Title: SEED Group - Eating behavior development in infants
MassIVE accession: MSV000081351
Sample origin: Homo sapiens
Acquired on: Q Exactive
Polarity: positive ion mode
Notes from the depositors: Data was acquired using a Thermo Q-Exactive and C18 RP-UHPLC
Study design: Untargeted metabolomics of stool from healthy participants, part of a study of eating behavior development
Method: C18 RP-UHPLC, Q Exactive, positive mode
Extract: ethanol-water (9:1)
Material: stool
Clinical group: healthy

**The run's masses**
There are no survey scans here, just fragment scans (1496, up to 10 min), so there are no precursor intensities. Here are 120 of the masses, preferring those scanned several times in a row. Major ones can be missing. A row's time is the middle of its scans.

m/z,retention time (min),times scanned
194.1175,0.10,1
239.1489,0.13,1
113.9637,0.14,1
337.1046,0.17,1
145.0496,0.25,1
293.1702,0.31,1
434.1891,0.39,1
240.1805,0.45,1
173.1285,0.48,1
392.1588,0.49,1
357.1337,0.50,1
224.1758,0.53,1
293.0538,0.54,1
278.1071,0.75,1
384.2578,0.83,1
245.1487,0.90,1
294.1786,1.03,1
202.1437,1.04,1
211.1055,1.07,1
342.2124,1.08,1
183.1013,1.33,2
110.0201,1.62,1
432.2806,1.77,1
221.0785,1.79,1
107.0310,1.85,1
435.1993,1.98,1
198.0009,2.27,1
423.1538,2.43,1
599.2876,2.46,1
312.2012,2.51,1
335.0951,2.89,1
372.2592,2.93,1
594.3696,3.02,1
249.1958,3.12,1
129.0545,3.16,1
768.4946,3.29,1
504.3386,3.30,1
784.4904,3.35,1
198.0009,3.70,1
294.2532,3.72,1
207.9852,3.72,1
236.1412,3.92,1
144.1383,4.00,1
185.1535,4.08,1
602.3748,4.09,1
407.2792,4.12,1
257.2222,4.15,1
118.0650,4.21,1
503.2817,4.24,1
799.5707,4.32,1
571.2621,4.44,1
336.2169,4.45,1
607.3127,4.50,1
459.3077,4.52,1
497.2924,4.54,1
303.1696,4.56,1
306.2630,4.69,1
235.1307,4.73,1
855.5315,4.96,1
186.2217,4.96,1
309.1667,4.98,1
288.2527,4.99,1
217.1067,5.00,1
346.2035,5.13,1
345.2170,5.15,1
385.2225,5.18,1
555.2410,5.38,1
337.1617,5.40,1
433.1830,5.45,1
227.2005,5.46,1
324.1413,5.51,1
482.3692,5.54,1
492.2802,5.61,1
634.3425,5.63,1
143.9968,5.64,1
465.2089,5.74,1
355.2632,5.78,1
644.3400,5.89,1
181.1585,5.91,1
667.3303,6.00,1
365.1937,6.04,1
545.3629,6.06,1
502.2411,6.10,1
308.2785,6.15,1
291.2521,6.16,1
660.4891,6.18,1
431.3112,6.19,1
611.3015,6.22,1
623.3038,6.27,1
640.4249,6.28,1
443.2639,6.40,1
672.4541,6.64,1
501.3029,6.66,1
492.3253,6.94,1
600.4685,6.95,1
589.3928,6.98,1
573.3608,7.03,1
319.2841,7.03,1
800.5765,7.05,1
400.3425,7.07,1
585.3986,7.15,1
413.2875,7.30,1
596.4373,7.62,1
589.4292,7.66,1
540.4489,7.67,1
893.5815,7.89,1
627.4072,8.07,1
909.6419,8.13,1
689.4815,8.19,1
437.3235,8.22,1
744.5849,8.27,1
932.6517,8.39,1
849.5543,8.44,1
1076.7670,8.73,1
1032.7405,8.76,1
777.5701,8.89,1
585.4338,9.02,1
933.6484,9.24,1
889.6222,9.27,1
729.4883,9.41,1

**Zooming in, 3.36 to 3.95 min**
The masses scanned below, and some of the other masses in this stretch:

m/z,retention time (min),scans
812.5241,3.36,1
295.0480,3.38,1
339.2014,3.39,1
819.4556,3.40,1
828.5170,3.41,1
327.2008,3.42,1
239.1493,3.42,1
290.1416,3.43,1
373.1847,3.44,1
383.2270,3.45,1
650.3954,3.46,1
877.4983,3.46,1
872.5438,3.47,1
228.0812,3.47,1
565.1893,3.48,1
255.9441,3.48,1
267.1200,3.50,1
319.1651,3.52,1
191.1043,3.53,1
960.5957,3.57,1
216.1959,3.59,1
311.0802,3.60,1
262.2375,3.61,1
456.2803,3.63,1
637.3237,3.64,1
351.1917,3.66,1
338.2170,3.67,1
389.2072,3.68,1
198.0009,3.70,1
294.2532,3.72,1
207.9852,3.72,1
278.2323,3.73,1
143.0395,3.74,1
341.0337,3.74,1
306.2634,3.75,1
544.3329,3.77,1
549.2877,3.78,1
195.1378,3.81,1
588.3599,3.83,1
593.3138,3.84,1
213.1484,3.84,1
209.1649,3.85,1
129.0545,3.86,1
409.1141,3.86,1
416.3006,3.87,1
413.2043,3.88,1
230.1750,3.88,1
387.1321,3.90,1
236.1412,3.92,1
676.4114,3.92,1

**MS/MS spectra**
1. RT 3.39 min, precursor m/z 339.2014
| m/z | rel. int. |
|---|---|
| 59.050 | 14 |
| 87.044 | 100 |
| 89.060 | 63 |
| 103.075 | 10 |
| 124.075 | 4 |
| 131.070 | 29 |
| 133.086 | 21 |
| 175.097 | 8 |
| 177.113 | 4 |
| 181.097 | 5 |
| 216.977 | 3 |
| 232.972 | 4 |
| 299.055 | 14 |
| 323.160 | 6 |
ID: Ion C15H31O8+, likely [M+H]+ of C15H30O8; structure open. Estimated probability 0.90.
Peak formulas, by exact mass: 175.097 C8H15O4+; 131.070 C6H11O3+; 103.075 C5H11O2+; 89.060 C4H9O2+; 87.044 C4H7O2+; 59.050 C3H7O+
Structure candidates for C15H30O8 [M+H]+, most likely first: 32% COCCOCCOCCOCCOCCOCCC(=O)OC; 68% none of these

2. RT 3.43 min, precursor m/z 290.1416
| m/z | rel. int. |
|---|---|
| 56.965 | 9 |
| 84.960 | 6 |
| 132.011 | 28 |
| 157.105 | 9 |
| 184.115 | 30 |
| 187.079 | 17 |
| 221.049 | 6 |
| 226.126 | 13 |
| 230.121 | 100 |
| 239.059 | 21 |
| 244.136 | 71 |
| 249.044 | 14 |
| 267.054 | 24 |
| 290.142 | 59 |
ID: Best ion formula, uncertain: C13H24NO4S+. Estimated probability 0.71.
Peak formulas, by exact mass: 290.142 C13H24NO4S+ (precursor); 244.136 C12H22NO2S+ (loss of CH2O2); 230.121 C11H20NO2S+ (loss of C2H4O2); 226.126 C12H20NOS+ (loss of CH2O2 + H2O); 187.079 C9H15O2S+; 184.115 C10H18NS+; 157.105 C9H17S+; 132.011 C4H6NO2S+

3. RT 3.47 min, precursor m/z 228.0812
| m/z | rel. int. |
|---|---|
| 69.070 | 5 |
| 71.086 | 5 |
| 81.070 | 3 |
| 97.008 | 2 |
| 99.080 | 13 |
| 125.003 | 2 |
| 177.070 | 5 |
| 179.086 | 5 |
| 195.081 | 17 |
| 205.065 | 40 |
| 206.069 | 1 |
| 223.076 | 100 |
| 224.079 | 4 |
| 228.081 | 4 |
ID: By mass alone: 99.080 C6H11O+, 71.086 C5H11+, 69.070 C5H9+. Formula: undetermined. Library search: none.

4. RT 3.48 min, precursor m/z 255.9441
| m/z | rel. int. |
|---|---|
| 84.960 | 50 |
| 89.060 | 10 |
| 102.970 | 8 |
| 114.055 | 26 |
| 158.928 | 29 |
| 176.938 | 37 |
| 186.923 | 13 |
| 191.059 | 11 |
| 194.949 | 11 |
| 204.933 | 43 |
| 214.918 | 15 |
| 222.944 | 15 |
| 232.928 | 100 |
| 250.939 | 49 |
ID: Reads as inorganic or metal-containing ion. Estimated probability 0.80.

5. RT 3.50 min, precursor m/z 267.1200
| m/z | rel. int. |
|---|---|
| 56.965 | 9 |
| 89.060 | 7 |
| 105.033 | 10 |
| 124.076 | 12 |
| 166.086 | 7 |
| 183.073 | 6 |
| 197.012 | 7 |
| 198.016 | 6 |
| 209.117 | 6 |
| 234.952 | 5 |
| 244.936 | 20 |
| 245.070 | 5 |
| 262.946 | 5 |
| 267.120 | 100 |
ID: Best ion formula, uncertain: C12H20NaO5+. A better scan would help confirm this.

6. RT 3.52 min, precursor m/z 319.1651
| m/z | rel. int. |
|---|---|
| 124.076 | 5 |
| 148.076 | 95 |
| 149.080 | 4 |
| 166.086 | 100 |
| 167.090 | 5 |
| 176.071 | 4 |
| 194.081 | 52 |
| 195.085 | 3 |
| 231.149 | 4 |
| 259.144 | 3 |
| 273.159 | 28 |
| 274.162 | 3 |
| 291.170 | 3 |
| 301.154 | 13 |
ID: Ion C17H23N2O4+, likely [M+H]+ of C17H22N2O4; structure open. Estimated probability 0.96.
Peak formulas, by exact mass: 301.154 C17H21N2O3+ (loss of H2O); 273.159 C16H21N2O2+ (loss of CH2O2); 231.149 C14H19N2O+ (loss of C3H4O3); 194.081 C10H12NO3+; 176.071 C10H10NO2+; 166.086 C9H12NO2+; 148.076 C9H10NO+; 124.076 C7H10NO+

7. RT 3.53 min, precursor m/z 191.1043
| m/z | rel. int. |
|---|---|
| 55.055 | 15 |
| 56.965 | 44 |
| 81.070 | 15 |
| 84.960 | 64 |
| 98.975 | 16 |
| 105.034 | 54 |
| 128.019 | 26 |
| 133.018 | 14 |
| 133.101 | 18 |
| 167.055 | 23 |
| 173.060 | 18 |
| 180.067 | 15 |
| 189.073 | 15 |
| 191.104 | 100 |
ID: By mass alone: 81.070 C6H9+, 55.055 C4H7+. Formula: undetermined. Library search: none.

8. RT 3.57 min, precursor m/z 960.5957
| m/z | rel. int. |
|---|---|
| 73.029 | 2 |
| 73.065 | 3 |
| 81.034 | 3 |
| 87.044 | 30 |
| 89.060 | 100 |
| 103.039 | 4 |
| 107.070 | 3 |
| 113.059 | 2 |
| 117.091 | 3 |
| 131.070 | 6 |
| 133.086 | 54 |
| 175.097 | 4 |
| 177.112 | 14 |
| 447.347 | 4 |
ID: Likely OCCOCCOCCOCCOCCOCCOCCOCCOCCOCCOCCOCCOCCOCCOCCOCCOCCOCCOCCOCCOCCO (C42H86O22, [M+NH4]+). A better scan would help confirm this. Estimated probability 0.72.
Peak formulas, by exact mass: 447.347 C28H47O4+; 177.112 C8H17O4+ (piece *CCOCCOCCOCCO); 131.070 C6H11O3+; 89.060 C4H9O2+ (piece *CCOCCO); 87.044 C4H7O2+
Structure candidates for C42H86O22 [M+NH4]+, most likely first: 72% OCCOCCOCCOCCOCCOCCOCCOCCOCCOCCOCCOCCOCCOCCOCCOCCOCCOCCOCCOCCOCCO; 28% none of these

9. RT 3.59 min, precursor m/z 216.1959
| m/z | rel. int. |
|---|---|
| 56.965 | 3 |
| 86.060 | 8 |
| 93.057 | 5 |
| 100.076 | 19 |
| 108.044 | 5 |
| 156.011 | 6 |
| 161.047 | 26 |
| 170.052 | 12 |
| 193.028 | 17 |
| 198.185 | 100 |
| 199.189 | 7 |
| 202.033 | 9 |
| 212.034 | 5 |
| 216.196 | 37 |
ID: Ion C12H26NO2+, likely [M+H]+ of C12H25NO2; structure open. Estimated probability 0.93.
Peak formulas, by exact mass: 216.196 C12H26NO2+ (precursor); 198.185 C12H24NO+ (loss of H2O); 100.076 C5H10NO+; 86.060 C4H8NO+

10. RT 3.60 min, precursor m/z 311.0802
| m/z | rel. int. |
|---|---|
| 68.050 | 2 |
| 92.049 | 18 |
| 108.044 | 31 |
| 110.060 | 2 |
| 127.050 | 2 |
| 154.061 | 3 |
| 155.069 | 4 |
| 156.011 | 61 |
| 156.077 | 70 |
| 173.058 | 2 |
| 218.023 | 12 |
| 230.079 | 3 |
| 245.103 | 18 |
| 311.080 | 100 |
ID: Sulfadimethoxine, C12H14N4O4S, [M+H]+, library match (level 2). SMILES COc1cc(NS(=O)(=O)c2ccc(N)cc2)nc(OC)n1 The isomer Sulfadoxine (COc1ncnc(NS(=O)(=O)c2ccc(N)cc2)c1OC) fits about as well. Class: Benzenoids / Benzene and substituted derivatives.
Peak formulas, by exact mass: 311.080 C12H15N4O4S+ (precursor); 245.103 C12H13N4O2+ (loss of H2O2S); 218.023 C6H8N3O4S+ (loss of C6H7N); 156.077 C6H10N3O2+; 156.011 C6H6NO2S+; 154.061 C6H8N3O2+; 127.050 C5H7N2O2+; 110.060 C6H8NO+; 108.044 C6H6NO+; 92.049 C6H6N+

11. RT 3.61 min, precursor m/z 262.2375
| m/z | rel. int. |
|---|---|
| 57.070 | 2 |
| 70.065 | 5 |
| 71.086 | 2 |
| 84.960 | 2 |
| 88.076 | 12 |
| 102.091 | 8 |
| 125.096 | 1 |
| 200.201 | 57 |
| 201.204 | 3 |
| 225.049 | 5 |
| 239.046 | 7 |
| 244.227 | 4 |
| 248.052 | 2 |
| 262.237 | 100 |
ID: Tentatively 2-[2-(2-hydroxyethoxy)ethyl-octylamino]ethanol, CCCCCCCCN(CCO)CCOCCO (C14H31NO3, [M+H]+). Estimated probability 0.69. Likely class: Organonitrogen compounds.
Peak formulas, by exact mass: 262.237 C14H32NO3+ (precursor); 244.227 C14H30NO2+ (loss of H2O); 200.201 C12H26NO+ (loss of C2H6O2); 102.091 C5H12NO+; 88.076 C4H10NO+; 70.065 C4H8N+
Structure candidates for C14H31NO3 [M+H]+, most likely first: 69% 2-[2-(2-hydroxyethoxy)ethyl-octylamino]ethanol, CCCCCCCCN(CCO)CCOCCO; 31% none of these

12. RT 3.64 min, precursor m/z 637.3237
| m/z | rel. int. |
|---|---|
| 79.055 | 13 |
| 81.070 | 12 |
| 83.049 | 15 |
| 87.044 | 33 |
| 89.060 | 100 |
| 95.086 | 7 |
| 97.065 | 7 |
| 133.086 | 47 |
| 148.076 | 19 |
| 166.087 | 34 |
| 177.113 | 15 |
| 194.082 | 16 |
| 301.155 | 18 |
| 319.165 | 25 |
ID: Best ion formula, uncertain: C34H45N4O8+. This ion alone may not settle the call. Estimated probability 0.71.
Peak formulas, by exact mass: 319.165 C17H23N2O4+; 301.155 C17H21N2O3+; 194.082 C10H12NO3+; 166.087 C9H12NO2+; 148.076 C9H10NO+; 97.065 C6H9O+; 95.086 C7H11+; 87.044 C4H7O2+; 83.049 C5H7O+; 81.070 C6H9+; 79.055 C6H7+

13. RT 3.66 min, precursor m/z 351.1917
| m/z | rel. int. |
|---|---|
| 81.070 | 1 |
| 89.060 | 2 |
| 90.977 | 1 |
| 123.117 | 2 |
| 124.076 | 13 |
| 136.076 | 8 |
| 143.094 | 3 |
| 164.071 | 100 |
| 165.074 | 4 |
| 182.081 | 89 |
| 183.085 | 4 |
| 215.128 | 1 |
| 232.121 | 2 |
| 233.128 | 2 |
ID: Best ion formula, uncertain: C18H27N2O5+. This ion alone may not settle the call. Estimated probability 0.51.
Peak formulas, by exact mass: 182.081 C9H12NO3+; 164.071 C9H10NO2+; 136.076 C8H10NO+; 124.076 C7H10NO+

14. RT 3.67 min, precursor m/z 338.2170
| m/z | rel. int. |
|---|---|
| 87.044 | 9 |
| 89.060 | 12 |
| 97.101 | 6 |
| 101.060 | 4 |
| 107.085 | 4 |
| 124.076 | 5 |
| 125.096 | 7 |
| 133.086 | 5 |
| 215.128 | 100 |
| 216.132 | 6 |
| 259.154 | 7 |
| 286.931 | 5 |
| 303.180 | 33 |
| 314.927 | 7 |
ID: Best ion formula, uncertain: C15H32NO7+. This spectrum alone may not be enough to confirm it. Much of the strong signal is not assigned to this ion.

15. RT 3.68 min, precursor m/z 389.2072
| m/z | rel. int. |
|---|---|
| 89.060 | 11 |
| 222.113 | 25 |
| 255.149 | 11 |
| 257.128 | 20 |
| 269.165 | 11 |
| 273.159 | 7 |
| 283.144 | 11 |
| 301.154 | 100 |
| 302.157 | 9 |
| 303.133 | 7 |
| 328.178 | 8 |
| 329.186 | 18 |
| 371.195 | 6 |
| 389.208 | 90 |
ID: Best ion formula, uncertain: C21H29N2O5+. Estimated probability 0.76.
Peak formulas, by exact mass: 389.208 C21H29N2O5+ (precursor); 371.195 C21H27N2O4+ (loss of H2O); 329.186 C19H25N2O3+ (loss of C2H4O2); 303.133 C16H19N2O4+ (loss of C5H10O); 301.154 C17H21N2O3+ (loss of C4H8O2); 283.144 C17H19N2O2+; 273.159 C16H21N2O2+; 269.165 C17H21N2O+; 257.128 C15H17N2O2+; 255.149 C16H19N2O+; 222.113 C12H16NO3+

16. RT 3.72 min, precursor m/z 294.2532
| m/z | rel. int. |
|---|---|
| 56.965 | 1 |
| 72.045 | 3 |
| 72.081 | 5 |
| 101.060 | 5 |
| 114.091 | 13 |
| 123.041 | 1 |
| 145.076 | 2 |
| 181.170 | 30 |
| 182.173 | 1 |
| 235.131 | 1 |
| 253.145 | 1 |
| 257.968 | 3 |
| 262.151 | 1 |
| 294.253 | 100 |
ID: By mass alone: 114.091 C6H12NO+, 72.081 C4H10N+, 72.045 C3H6NO+. Ranked ion formulas (unconfirmed): C17H32N3O+ 0.16. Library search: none.

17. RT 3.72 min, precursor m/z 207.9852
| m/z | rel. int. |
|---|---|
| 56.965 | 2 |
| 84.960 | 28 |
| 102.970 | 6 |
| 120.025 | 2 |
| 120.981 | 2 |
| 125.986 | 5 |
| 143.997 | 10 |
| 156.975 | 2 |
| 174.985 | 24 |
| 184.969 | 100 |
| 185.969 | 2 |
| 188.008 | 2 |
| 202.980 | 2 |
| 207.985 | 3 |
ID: Reads as inorganic or metal-containing ion. Estimated probability 0.80.

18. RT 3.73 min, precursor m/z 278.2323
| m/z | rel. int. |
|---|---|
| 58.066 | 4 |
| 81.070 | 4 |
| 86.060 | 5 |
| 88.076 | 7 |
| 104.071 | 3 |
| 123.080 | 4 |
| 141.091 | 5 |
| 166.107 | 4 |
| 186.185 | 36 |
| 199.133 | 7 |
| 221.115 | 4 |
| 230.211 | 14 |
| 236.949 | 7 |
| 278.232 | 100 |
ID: Ion C14H32NO4+, likely [M+H]+ of C14H31NO4; structure open. Estimated probability 0.87. Likely class: Organonitrogen compounds.
Peak formulas, by exact mass: 278.232 C14H32NO4+ (precursor); 230.211 C13H28NO2+ (loss of CH4O2); 186.185 C11H24NO+ (loss of C3H8O3); 166.107 C6H16NO4+; 141.091 C8H13O2+; 123.080 C8H11O+; 104.071 C4H10NO2+; 88.076 C4H10NO+; 86.060 C4H8NO+; 81.070 C6H9+; 58.066 C3H8N+
Structure candidates for C14H31NO4 [M+H]+, most likely first: 18% CCCCCCCC[N+]([O-])(CCO)CCOCCO (in silico); 4% 3-[2,3-dihydroxypropyl(octyl)amino]propane-1,2-diol, CCCCCCCCN(CC(O)CO)CC(O)CO; 78% none of these

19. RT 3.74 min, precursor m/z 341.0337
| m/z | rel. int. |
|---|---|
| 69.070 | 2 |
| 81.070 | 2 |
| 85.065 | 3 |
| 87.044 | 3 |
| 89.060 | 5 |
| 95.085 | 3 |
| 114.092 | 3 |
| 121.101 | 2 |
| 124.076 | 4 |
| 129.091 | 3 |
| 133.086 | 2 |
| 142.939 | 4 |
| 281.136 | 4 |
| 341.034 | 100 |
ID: By mass alone: 129.091 C7H13O2+, 124.076 C7H10NO+, 121.101 C9H13+, 114.092 C6H12NO+, 95.085 C7H11+, 89.060 C4H9O2+, 87.044 C4H7O2+, 85.065 C5H9O+, 81.070 C6H9+, 69.070 C5H9+. Possible markers: 89.060 (polyethylene glycol unit). Formula: undetermined. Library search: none.

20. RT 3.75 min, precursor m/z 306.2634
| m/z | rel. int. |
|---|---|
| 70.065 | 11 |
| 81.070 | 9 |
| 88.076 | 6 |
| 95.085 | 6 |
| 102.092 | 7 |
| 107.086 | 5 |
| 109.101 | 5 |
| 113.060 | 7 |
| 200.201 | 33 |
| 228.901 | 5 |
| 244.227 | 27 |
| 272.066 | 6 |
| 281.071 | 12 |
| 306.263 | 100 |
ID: Best ion formula, uncertain: C16H36NO4+. Estimated probability 0.71.
Peak formulas, by exact mass: 306.263 C16H36NO4+ (precursor); 244.227 C14H30NO2+ (loss of C2H6O2); 200.201 C12H26NO+; 113.060 C6H9O2+; 109.101 C8H13+; 107.086 C8H11+; 102.092 C5H12NO+; 95.085 C7H11+; 88.076 C4H10NO+; 81.070 C6H9+; 70.065 C4H8N+
Structure candidates, most likely first: 8% 7,16-dihydroxyhexadecanoic acid, O=C(O)CCCCCC(O)CCCCCCCCCO as [M+NH4]+; 6% 10,16-dihydroxyhexadecanoic acid, O=C(O)CCCCCCCCC(O)CCCCCCO as [M+NH4]+; 6% 8,16-dihydroxyhexadecanoic acid, O=C(O)CCCCCCC(O)CCCCCCCCO as [M+NH4]+; 4% OCCCCCCCCCCN(CCO)CCOCCO as [M+H]+ (in silico); 76% none of these

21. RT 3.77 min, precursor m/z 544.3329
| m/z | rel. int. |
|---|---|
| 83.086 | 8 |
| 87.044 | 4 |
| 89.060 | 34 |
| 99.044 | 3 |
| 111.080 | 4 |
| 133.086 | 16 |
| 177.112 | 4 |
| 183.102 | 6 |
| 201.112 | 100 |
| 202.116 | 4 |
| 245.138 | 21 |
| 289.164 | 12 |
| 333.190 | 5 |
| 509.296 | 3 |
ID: Tentatively O=C(CCCCCCC(=O)OCCOCCOCCOCCO)OCCOCCOCCOCCO (C24H46O12, [M+NH4]+). Estimated probability 0.62. Likely class: Fatty Acyls.
Peak formulas, by exact mass: 289.164 C14H25O6+; 245.138 C12H21O5+; 201.112 C10H17O4+; 183.102 C10H15O3+; 177.112 C8H17O4+; 89.060 C4H9O2+; 87.044 C4H7O2+; 83.086 C6H11+
Structure candidates for C24H46O12 [M+NH4]+, most likely first: 62% O=C(CCCCCCC(=O)OCCOCCOCCOCCO)OCCOCCOCCOCCO; 38% none of these

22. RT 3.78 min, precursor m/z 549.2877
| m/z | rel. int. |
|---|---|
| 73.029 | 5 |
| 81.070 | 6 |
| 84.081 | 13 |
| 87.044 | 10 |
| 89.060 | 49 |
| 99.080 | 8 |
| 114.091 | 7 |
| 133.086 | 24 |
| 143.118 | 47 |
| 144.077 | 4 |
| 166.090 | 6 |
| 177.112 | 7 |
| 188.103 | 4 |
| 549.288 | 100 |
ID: Elutes with scan 21, and together they fit one molecule, C24H46O12, as [M+NH4]+ there and [M+Na]+ here. Without that clue: By mass alone: 144.077 C5H10N3O2+, 143.118 C7H15N2O+, 114.091 C6H12NO+, 99.080 C6H11O+, 89.060 C4H9O2+, 87.044 C4H7O2+, 84.081 C5H10N+, 81.070 C6H9+, 73.029 C3H5O2+. Possible markers: 89.060 (polyethylene glycol unit), 84.081 (lysine or pipecolate immonium). Formula: undetermined. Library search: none.

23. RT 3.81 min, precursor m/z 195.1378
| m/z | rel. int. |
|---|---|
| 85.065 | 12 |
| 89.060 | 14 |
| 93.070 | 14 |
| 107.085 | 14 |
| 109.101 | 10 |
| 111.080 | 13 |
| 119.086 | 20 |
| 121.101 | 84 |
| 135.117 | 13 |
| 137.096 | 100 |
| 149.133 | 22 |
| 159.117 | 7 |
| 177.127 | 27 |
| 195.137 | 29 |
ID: Composition C12H19O2+; not identified further. Estimated probability 1.00.
Peak formulas, by exact mass: 195.137 C12H19O2+ (precursor); 177.127 C12H17O+ (loss of H2O); 159.117 C12H15+ (loss of 2 H2O); 149.133 C11H17+ (loss of CH2O2); 137.096 C9H13O+ (loss of C3H6O); 135.117 C10H15+ (loss of C2H4O2); 121.101 C9H13+ (loss of C3H6O2); 119.086 C9H11+ (loss of C3H8O2); 111.080 C7H11O+ (loss of C5H8O); 109.101 C8H13+ (loss of C4H6O2); 107.085 C8H11+ (loss of C4H8O2); 93.070 C7H9+; 85.065 C5H9O+

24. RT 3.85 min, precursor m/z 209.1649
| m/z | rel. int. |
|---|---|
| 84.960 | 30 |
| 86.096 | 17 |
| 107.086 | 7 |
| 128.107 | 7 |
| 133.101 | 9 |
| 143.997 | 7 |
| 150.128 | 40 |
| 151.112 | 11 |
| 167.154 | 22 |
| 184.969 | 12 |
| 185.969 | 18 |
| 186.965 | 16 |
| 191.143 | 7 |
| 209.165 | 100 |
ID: Best ion formula, uncertain: C12H21N2O+. Estimated probability 0.57.
Peak formulas, by exact mass: 209.165 C12H21N2O+ (precursor); 167.154 C10H19N2+ (loss of C2H2O); 151.112 C10H15O+ (loss of C2H6N2); 150.128 C10H16N+ (loss of C2H5NO); 128.107 C7H14NO+ (loss of C5H7N); 107.086 C8H11+; 86.096 C5H12N+

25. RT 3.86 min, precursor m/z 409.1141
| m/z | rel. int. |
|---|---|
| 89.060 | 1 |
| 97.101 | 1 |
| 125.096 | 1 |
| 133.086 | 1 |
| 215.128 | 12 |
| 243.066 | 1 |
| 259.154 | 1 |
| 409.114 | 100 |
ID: By mass alone: 125.096 C8H13O+, 89.060 C4H9O2+. Ranked ion formulas (unconfirmed): C20H25O5S2+ 0.11. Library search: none.

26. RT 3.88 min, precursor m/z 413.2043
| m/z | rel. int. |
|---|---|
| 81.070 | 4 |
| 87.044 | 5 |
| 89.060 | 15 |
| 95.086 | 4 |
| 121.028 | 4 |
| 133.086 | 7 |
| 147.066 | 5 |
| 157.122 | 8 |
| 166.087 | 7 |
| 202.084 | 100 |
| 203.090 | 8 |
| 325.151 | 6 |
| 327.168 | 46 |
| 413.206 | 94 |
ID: By mass alone: 166.087 C9H12NO2+, 157.122 C9H17O2+, 89.060 C4H9O2+, 87.044 C4H7O2+. Possible markers: 89.060 (polyethylene glycol unit). Formula: undetermined. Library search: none.

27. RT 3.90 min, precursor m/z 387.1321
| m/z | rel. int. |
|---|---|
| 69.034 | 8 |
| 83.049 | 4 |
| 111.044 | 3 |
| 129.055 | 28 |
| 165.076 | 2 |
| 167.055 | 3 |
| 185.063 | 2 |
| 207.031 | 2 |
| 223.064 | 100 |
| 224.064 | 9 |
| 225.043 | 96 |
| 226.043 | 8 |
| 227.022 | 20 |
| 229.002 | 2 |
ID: Reads as siloxane background ion. Estimated probability 0.95.

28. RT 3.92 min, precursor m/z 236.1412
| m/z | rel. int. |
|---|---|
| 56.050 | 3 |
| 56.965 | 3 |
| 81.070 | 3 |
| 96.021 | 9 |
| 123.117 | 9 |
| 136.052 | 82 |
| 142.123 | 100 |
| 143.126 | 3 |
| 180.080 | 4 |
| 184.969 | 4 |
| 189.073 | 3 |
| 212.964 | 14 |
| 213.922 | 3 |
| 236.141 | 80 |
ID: Best ion formula, uncertain: C11H23ClNO2+. A better scan would help confirm this. Estimated probability 0.71.
Peak formulas, by exact mass: 236.141 C11H23ClNO2+ (precursor); 142.123 C8H16NO+ (loss of C3H7ClO); 136.052 C5H11ClNO+; 123.117 C9H15+; 96.021 C2H7ClNO+
Structure candidates for C11H22ClNO2 [M+H]+, most likely first: 12% CC1(C)CC(O)CC(C)(C)N1OCCCl (in silico); 88% none of these

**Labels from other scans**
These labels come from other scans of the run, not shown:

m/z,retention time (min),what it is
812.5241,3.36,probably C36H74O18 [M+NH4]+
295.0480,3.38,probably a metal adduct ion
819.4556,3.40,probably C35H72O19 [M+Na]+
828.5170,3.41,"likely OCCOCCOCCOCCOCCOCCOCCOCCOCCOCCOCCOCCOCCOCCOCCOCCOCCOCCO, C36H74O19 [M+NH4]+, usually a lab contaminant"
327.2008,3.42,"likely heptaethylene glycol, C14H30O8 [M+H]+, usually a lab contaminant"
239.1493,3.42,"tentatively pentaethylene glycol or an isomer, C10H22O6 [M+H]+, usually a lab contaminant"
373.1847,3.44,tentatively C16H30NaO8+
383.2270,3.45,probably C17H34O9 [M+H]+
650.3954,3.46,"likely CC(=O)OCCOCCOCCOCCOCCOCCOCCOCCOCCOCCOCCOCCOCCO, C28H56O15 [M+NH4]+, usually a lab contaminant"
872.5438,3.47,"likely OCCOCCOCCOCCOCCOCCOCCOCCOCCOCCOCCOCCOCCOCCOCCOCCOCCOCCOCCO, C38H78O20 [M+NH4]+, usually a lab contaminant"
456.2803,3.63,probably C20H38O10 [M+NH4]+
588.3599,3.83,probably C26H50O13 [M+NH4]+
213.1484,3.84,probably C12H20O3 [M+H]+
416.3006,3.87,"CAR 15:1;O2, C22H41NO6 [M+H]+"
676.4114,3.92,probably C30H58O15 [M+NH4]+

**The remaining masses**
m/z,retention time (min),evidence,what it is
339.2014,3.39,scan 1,probably C15H30O8 [M+H]+
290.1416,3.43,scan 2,tentatively C13H24NO4S+
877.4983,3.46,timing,"probably [M+Na]+ of the molecule that gives 872.5438 (C38H78O20), usually a lab contaminant"
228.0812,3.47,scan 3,unknown
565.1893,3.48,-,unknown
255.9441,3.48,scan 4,probably an inorganic or metal-containing ion
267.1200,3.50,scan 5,tentatively C12H20NaO5+
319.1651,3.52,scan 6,probably C17H22N2O4 [M+H]+
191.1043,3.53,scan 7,unknown
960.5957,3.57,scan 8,"likely OCCOCCOCCOCCOCCOCCOCCOCCOCCOCCOCCOCCOCCOCCOCCOCCOCCOCCOCCOCCOCCO, C42H86O22 [M+NH4]+, usually a lab contaminant"
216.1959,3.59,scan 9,probably C12H25NO2 [M+H]+
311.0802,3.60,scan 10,"putatively Sulfadimethoxine or an isomer, C12H14N4O4S [M+H]+, often an added standard"
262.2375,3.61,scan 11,"tentatively 2-[2-(2-hydroxyethoxy)ethyl-octylamino]ethanol, C14H31NO3 [M+H]+, usually a lab contaminant"
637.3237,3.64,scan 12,tentatively C34H45N4O8+
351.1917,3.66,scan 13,tentatively C18H27N2O5+
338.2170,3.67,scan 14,tentatively C15H32NO7+ (the spectrum may be mixed)
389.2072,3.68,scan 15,tentatively C21H29N2O5+
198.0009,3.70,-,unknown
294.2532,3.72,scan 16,unknown
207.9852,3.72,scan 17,probably an inorganic or metal-containing ion
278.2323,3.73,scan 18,probably C14H31NO4 [M+H]+
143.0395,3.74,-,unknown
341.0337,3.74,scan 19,unknown
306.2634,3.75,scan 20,tentatively C16H36NO4+
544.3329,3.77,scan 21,"tentatively O=C(CCCCCCC(=O)OCCOCCOCCOCCO)OCCOCCOCCOCCO, C24H46O12 [M+NH4]+, usually a lab contaminant"
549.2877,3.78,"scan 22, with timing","probably [M+Na]+ of the molecule that gives 544.3329 (tentatively O=C(CCCCCCC(=O)OCCOCCOCCOCCO)OCCOCCOCCOCCO), usually a lab contaminant"
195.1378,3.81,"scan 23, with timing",probably [M+H-H2O]+ of the molecule that gives 213.1484 (C12H20O3)
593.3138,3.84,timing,probably [M+Na]+ of the molecule that gives 588.3599 (C26H50O13)
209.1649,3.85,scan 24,tentatively C12H21N2O+
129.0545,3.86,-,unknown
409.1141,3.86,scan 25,unknown
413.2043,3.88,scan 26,unknown
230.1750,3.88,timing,probably [M+NH4]+ of the molecule that gives 213.1484 (C12H20O3)
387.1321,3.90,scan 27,probably a siloxane background ion
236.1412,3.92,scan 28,tentatively C11H23ClNO2+

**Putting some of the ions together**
- At 3.47 min, 2 masses probably come from one molecule, likely OCCOCCOCCOCCOCCOCCOCCOCCOCCOCCOCCOCCOCCOCCOCCOCCOCCOCCOCCO (C38H78O20), usually a lab contaminant: 872.5438 [M+NH4]+ and 877.4983 [M+Na]+.
- At 3.77 min, 2 masses probably come from one molecule, tentatively O=C(CCCCCCC(=O)OCCOCCOCCOCCO)OCCOCCOCCOCCO (C24H46O12), usually a lab contaminant: 544.3329 [M+NH4]+ and 549.2877 [M+Na]+.
- At 3.83 min, 2 masses probably come from one molecule, C26H50O13: 588.3599 [M+NH4]+ and 593.3138 [M+Na]+.
- At 3.84 min, 3 masses probably come from one molecule, C12H20O3: 213.1484 [M+H]+, 230.1750 [M+NH4]+ and 195.1378 [M+H-H2O]+.